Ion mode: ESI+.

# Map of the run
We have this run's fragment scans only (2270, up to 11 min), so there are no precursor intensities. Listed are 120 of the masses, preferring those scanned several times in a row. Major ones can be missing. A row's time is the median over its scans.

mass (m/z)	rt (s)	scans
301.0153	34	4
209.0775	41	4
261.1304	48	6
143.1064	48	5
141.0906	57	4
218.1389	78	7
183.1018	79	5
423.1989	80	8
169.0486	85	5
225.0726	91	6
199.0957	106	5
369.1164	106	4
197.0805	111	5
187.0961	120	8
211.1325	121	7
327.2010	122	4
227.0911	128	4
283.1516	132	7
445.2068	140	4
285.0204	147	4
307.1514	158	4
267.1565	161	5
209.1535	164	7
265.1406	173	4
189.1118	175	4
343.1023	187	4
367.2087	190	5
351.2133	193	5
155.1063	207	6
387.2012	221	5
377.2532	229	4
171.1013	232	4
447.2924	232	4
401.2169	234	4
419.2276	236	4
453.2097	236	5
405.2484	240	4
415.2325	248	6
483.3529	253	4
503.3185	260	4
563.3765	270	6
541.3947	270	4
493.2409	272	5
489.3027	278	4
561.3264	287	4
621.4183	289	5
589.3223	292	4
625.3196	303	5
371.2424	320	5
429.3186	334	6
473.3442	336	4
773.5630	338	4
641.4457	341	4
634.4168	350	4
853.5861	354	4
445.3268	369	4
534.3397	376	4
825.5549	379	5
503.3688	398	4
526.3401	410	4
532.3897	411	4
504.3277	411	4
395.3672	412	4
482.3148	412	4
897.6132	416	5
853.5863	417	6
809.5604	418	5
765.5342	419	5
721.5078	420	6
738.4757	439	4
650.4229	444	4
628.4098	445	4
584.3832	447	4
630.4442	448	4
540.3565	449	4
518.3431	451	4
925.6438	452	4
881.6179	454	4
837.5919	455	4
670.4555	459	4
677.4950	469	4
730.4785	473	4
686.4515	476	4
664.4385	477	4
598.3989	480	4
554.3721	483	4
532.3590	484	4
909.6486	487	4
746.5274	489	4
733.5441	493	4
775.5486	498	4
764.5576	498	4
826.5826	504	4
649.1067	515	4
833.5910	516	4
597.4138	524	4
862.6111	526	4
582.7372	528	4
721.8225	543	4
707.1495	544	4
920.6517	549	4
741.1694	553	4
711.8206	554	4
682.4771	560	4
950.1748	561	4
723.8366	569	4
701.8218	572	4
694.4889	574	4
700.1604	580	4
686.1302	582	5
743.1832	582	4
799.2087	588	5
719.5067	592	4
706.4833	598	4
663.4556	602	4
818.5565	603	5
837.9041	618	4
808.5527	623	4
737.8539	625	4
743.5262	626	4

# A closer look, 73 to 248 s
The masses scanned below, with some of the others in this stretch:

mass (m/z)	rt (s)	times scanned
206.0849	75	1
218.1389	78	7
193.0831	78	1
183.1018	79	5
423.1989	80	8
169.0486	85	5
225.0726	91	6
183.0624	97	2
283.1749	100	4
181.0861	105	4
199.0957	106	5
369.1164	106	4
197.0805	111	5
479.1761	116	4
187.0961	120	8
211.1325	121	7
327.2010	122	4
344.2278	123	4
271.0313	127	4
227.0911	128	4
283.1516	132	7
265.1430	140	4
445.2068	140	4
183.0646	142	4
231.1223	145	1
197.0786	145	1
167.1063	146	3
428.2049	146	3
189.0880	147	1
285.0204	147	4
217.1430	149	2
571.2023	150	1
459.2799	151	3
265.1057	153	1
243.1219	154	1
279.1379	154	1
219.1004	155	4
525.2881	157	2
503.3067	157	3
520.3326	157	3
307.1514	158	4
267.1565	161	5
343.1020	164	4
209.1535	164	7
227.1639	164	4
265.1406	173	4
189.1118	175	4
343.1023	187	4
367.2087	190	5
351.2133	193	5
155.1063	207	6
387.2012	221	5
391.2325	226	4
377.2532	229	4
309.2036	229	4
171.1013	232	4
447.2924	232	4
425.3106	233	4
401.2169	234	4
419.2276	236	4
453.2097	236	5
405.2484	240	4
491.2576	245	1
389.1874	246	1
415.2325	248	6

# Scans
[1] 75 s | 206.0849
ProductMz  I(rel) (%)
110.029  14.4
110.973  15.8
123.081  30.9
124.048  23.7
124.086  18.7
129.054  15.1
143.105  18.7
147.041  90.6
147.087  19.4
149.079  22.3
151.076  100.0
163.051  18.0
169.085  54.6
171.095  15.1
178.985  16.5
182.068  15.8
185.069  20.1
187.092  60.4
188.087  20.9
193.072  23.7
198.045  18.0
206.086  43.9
Not annotated.

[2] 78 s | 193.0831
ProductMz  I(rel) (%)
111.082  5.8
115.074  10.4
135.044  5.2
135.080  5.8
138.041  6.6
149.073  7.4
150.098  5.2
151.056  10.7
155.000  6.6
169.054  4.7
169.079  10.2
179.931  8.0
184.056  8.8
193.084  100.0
Ion formula probably C9H14NaO3+. This ion alone may not settle the call.

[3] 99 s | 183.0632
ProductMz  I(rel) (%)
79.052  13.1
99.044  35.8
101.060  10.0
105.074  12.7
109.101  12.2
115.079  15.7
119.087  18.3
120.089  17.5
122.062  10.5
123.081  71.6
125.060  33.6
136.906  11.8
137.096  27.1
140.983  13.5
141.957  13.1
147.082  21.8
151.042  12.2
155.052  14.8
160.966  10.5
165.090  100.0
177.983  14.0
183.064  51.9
Small ions: 101.060 C5H9O2+, 99.044 C5H7O2+.

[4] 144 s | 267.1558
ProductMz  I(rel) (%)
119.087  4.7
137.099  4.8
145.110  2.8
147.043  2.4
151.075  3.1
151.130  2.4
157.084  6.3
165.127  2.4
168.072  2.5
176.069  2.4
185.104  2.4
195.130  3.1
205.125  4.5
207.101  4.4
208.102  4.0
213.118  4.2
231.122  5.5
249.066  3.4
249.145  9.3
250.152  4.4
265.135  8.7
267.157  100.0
Ion formula probably C13H24NaO4+. This scan alone may not settle the call.

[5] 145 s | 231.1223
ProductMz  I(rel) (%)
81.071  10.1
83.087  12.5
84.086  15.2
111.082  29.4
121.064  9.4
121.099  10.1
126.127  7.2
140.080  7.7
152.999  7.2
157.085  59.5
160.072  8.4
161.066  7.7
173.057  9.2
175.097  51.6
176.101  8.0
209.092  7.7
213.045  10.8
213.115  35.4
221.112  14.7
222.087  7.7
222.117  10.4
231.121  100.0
Small ions: 126.127 C8H16N+.

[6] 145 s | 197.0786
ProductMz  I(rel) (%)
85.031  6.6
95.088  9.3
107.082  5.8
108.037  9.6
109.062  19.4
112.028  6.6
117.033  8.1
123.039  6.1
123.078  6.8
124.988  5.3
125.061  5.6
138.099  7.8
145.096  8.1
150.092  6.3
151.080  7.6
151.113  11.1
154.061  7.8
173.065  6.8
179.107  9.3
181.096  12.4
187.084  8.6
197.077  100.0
Ion formula probably C8H14NaO4+.

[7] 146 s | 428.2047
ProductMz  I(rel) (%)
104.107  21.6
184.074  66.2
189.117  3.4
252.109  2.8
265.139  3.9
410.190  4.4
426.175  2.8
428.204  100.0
Tentatively the lipid LPC 9:1;O2 (C17H34NO9P, [M+H]+).
Assigned peaks: 104.107: C5H14NO+; 184.074: C5H15NO4P+; 428.204: precursor

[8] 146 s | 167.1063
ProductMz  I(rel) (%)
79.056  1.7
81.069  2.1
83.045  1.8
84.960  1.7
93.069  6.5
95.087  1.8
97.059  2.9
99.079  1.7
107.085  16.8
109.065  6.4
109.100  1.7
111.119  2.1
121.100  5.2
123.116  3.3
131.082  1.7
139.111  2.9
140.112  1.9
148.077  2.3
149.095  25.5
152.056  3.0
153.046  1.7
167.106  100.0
Composition C10H15O2+; not identified further. This scan alone may not settle the call.
Assigned peaks: 107.085: C8H11+ (C2H4O2 lost); 109.065: C7H9O+ (C3H6O lost); 109.100: C8H13+ (C2H2O2 lost); 123.116: C9H15+ (CO2 lost); 139.111: C9H15O+ (CO lost); 149.095: C10H13O+ (H2O lost); 167.106: precursor

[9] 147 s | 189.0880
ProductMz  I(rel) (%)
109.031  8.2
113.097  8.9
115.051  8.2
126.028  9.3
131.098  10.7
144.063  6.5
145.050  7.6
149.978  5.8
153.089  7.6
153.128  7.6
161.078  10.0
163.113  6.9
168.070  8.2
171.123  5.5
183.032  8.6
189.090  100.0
Ion formula probably C10H14NaO2+. This ion alone may not settle the call.

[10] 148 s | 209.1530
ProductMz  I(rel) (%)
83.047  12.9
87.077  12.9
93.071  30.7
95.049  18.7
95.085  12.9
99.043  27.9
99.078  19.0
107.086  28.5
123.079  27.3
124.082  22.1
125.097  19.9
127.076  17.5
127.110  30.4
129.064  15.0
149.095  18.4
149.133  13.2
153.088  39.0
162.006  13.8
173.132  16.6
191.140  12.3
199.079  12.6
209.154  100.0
Ion formula probably C13H21O2+.

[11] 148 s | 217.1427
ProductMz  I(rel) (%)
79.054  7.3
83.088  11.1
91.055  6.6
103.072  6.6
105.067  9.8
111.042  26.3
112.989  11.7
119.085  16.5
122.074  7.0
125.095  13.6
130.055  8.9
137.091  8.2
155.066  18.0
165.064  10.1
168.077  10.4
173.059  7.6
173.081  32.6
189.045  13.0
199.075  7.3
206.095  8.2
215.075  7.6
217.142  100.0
Ion formula probably C11H21O4+. This scan alone may not settle the call.

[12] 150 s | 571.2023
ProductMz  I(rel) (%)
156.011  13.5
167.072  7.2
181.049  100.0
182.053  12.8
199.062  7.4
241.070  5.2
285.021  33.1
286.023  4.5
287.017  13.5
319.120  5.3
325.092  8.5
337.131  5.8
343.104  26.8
Likely formula C26H34O14 ([M+H]+, ion C26H35O14+). This scan alone may not settle the call.
Assigned peaks: 181.049: C9H9O4+; 241.070: C11H13O6+; 325.092: C15H17O8+

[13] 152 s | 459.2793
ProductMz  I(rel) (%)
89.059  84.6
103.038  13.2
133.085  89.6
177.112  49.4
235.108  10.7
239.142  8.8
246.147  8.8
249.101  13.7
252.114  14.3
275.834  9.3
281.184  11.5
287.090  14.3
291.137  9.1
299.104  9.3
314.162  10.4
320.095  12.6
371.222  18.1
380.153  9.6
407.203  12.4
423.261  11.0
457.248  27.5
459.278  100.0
Tentatively decaethylene glycol, OCCOCCOCCOCCOCCOCCOCCOCCOCCOCCO (C20H42O11, [M+H]+). Class: Organooxygen compounds.
Assigned peaks: 89.059: C4H9O2+; 103.038: C4H7O3+; 133.085: C6H13O3+; 177.112: C8H17O4+; 239.142: C17H19O+; 459.278: precursor
Ranked candidates for C20H42O11 [M+H]+: 0.53 decaethylene glycol, OCCOCCOCCOCCOCCOCCOCCOCCOCCOCCO; 0.47 none of these

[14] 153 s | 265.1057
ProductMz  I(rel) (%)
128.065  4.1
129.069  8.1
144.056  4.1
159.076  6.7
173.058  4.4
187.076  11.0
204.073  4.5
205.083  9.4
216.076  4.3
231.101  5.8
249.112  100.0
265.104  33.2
Ion formula probably C14H17O5+. This scan alone may not settle the call.

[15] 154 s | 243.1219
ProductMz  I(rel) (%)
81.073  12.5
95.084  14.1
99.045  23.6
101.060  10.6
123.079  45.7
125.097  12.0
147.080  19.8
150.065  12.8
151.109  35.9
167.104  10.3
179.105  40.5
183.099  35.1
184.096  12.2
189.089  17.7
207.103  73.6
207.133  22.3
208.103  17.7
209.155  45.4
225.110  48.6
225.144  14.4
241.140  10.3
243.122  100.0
Ion formula probably C12H19O5+. This ion alone may not settle the call.

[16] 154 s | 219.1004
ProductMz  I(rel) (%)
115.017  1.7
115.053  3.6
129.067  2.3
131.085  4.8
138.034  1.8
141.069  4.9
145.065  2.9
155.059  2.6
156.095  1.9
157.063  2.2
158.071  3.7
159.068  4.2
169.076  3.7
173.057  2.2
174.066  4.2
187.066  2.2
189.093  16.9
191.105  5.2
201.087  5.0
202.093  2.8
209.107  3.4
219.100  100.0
Composition C13H15O3+; not identified further. This scan alone may not settle the call.

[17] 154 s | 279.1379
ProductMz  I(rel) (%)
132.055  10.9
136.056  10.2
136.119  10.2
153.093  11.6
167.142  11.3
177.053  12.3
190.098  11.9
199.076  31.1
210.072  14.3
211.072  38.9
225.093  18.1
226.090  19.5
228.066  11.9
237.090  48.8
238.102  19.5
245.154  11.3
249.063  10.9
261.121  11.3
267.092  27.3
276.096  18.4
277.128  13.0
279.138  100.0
Ion formula probably C19H19O2+. Much of the strong signal is not assigned to this ion.

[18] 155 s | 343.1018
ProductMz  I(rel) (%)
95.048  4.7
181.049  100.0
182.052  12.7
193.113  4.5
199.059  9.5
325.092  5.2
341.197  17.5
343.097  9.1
Ion formula probably C15H19O9+.
Assigned peaks: 95.048: C6H7O+; 181.049: C9H9O4+; 199.059: C9H11O5+; 325.092: C15H17O8+ (H2O lost)

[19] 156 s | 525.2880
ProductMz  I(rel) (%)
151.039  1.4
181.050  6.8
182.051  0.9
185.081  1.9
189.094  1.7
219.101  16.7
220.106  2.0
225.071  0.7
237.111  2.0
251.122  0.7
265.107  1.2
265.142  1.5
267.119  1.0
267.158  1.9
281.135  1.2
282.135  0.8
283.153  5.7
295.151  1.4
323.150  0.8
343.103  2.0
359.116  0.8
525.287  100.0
[M+Na]+ of C22H46O12, probably undecaethylene glycol, OCCOCCOCCOCCOCCOCCOCCOCCOCCOCCOCCO. This ion alone may not settle the call.
Assigned peaks: 151.039: C8H7O3+; 181.050: C9H9O4+; 185.081: C9H13O4+; 219.101: C13H15O3+; 237.111: C13H17O4+; 265.107: C14H17O5+; 265.142: C15H21O4+; 267.158: C15H23O4+; 283.153: C15H23O5+; 525.287: precursor

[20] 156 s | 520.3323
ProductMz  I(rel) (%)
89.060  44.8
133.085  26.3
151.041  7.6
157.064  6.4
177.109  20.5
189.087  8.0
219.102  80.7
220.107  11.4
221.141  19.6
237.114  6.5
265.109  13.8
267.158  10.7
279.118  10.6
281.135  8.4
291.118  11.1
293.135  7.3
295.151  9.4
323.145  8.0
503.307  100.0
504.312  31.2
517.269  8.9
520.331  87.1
Comes out with scan 19, and the two masses fit one molecule, C22H46O12, as [M+Na]+ there and [M+NH4]+ here. [M+NH4]+ of C22H46O12, probably undecaethylene glycol, OCCOCCOCCOCCOCCOCCOCCOCCOCCOCCOCCO. This scan alone may not settle the call.
Assigned peaks: 89.060: C4H9O2+; 219.102: C13H15O3+; 221.141: C13H19NO2+•; 267.158: C15H23O4+; 503.307: C22H47O12+ (NH3 lost); 520.331: precursor
Ranked candidates for C22H46O12 [M+NH4]+: 0.79 undecaethylene glycol, OCCOCCOCCOCCOCCOCCOCCOCCOCCOCCOCCO; 0.21 none of these

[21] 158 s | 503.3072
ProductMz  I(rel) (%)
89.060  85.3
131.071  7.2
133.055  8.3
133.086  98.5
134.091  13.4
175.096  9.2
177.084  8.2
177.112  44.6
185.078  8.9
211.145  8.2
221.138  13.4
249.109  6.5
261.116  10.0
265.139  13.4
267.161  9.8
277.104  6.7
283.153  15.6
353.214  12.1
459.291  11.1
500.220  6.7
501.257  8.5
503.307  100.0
Comes out with scan 19, and the two masses fit one molecule, C22H46O12, as [M+Na]+ there and [M+H]+ here. [M+H]+ of C22H46O12, probably undecaethylene glycol, OCCOCCOCCOCCOCCOCCOCCOCCOCCOCCOCCO. Class: Organooxygen compounds.
Assigned peaks: 89.060: C4H9O2+; 131.071: C6H11O3+; 133.086: C6H13O3+; 175.096: C8H15O4+; 177.112: C8H17O4+; 221.138: C10H21O5+; 503.307: precursor
Ranked candidates for C22H46O12 [M+H]+: 0.83 undecaethylene glycol, OCCOCCOCCOCCOCCOCCOCCOCCOCCOCCOCCO; 0.17 none of these

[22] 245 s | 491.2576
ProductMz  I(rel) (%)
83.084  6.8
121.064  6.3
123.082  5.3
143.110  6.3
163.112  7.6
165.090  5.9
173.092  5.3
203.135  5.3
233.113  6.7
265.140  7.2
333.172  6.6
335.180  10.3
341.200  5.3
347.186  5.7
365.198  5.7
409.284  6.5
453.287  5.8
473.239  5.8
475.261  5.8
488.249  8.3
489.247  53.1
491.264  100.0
Small ions: 173.092 C7H13N2O3+, 163.112 C11H15O+.

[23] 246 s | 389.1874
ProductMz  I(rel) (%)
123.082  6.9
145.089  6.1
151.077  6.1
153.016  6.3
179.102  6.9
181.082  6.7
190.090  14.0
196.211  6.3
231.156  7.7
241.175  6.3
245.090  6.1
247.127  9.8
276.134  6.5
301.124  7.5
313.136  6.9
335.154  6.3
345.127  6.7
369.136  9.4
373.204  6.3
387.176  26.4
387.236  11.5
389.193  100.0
Mass differences fit 3 H2O to 335.154.

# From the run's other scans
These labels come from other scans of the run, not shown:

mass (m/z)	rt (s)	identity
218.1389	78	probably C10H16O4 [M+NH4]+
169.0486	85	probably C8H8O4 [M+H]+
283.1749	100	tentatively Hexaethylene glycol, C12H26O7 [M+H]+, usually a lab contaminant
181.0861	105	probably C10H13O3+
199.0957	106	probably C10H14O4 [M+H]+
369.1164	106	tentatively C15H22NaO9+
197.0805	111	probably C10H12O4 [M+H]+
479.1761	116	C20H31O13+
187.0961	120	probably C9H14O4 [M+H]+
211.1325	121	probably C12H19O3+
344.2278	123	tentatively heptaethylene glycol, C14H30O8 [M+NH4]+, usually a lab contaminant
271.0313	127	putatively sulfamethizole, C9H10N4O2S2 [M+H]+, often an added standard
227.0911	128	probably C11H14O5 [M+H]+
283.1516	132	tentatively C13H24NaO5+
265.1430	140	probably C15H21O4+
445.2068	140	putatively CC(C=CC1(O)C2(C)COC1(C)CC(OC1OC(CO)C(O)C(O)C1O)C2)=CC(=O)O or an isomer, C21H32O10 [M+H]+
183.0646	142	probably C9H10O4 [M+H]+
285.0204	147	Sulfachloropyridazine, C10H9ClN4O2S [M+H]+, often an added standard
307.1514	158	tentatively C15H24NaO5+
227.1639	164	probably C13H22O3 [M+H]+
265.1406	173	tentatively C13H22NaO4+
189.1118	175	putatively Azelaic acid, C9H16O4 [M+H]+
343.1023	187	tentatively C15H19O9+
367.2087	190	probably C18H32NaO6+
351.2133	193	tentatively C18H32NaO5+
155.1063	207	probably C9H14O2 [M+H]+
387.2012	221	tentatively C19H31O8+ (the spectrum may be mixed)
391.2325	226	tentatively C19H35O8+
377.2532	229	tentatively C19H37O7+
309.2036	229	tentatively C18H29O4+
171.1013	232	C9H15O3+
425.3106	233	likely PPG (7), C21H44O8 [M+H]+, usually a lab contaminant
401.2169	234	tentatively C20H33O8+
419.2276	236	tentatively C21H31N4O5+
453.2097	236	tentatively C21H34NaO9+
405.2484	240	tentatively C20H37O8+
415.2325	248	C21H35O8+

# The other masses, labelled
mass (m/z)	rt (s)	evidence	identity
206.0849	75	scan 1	unlabelled
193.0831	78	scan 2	tentatively C9H14NaO3+
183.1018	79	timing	probably [M+H-H2O]+ of the molecule that gives 218.1389 (C10H16O4)
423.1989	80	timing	probably [2M+Na]+ of the molecule that gives 218.1389 (C10H16O4)
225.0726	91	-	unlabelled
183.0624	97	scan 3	unlabelled
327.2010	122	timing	probably [M+H]+ of the molecule that gives 344.2278 (tentatively heptaethylene glycol), usually a lab contaminant
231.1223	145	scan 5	unlabelled
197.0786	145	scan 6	tentatively C8H14NaO4+
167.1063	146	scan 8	probably C10H15O2+
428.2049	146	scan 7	tentatively LPC 9:1;O2, C17H34NO9P [M+H]+
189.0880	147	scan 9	tentatively C10H14NaO2+
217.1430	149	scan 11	tentatively C11H21O4+
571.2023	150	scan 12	probably C26H34O14 [M+H]+
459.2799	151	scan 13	tentatively decaethylene glycol, C20H42O11 [M+H]+, usually a lab contaminant
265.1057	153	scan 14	tentatively C14H17O5+
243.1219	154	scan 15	tentatively C12H19O5+
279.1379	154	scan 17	tentatively C19H19O2+ (the spectrum may be mixed)
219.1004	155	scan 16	probably C13H15O3+
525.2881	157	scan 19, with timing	probably [M+Na]+ of the molecule that gives 503.3067 (likely undecaethylene glycol), usually a lab contaminant
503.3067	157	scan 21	likely undecaethylene glycol, C22H46O12 [M+H]+, usually a lab contaminant
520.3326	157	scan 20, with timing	probably [M+NH4]+ of the molecule that gives 503.3067 (likely undecaethylene glycol), usually a lab contaminant
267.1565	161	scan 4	tentatively C13H24NaO4+
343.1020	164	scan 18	tentatively C15H19O9+
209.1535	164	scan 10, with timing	probably [M+H-H2O]+ of the molecule that gives 227.1639 (C13H22O3)
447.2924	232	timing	probably [M+Na]+ of the molecule that gives 425.3106 (likely PPG (7)), usually a lab contaminant
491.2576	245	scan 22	unlabelled
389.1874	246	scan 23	unlabelled

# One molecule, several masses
- At 78 s, 3 masses probably come from one molecule, C10H16O4: 218.1389 [M+NH4]+, 183.1018 [M+H-H2O]+ and 423.1989 [2M+Na]+.
- At 123 s, 2 masses probably come from one molecule, tentatively heptaethylene glycol (C14H30O8), usually a lab contaminant: 344.2278 [M+NH4]+ and 327.2010 [M+H]+.
- At 157 s, 3 masses probably come from one molecule, likely undecaethylene glycol (C22H46O12), usually a lab contaminant: 503.3067 [M+H]+, 525.2881 [M+Na]+ and 520.3326 [M+NH4]+.
- At 164 s, 2 masses probably come from one molecule, C13H22O3: 227.1639 [M+H]+ and 209.1535 [M+H-H2O]+.
- At 233 s, 2 masses probably come from one molecule, likely PPG (7) (C21H44O8), usually a lab contaminant: 425.3106 [M+H]+ and 447.2924 [M+Na]+.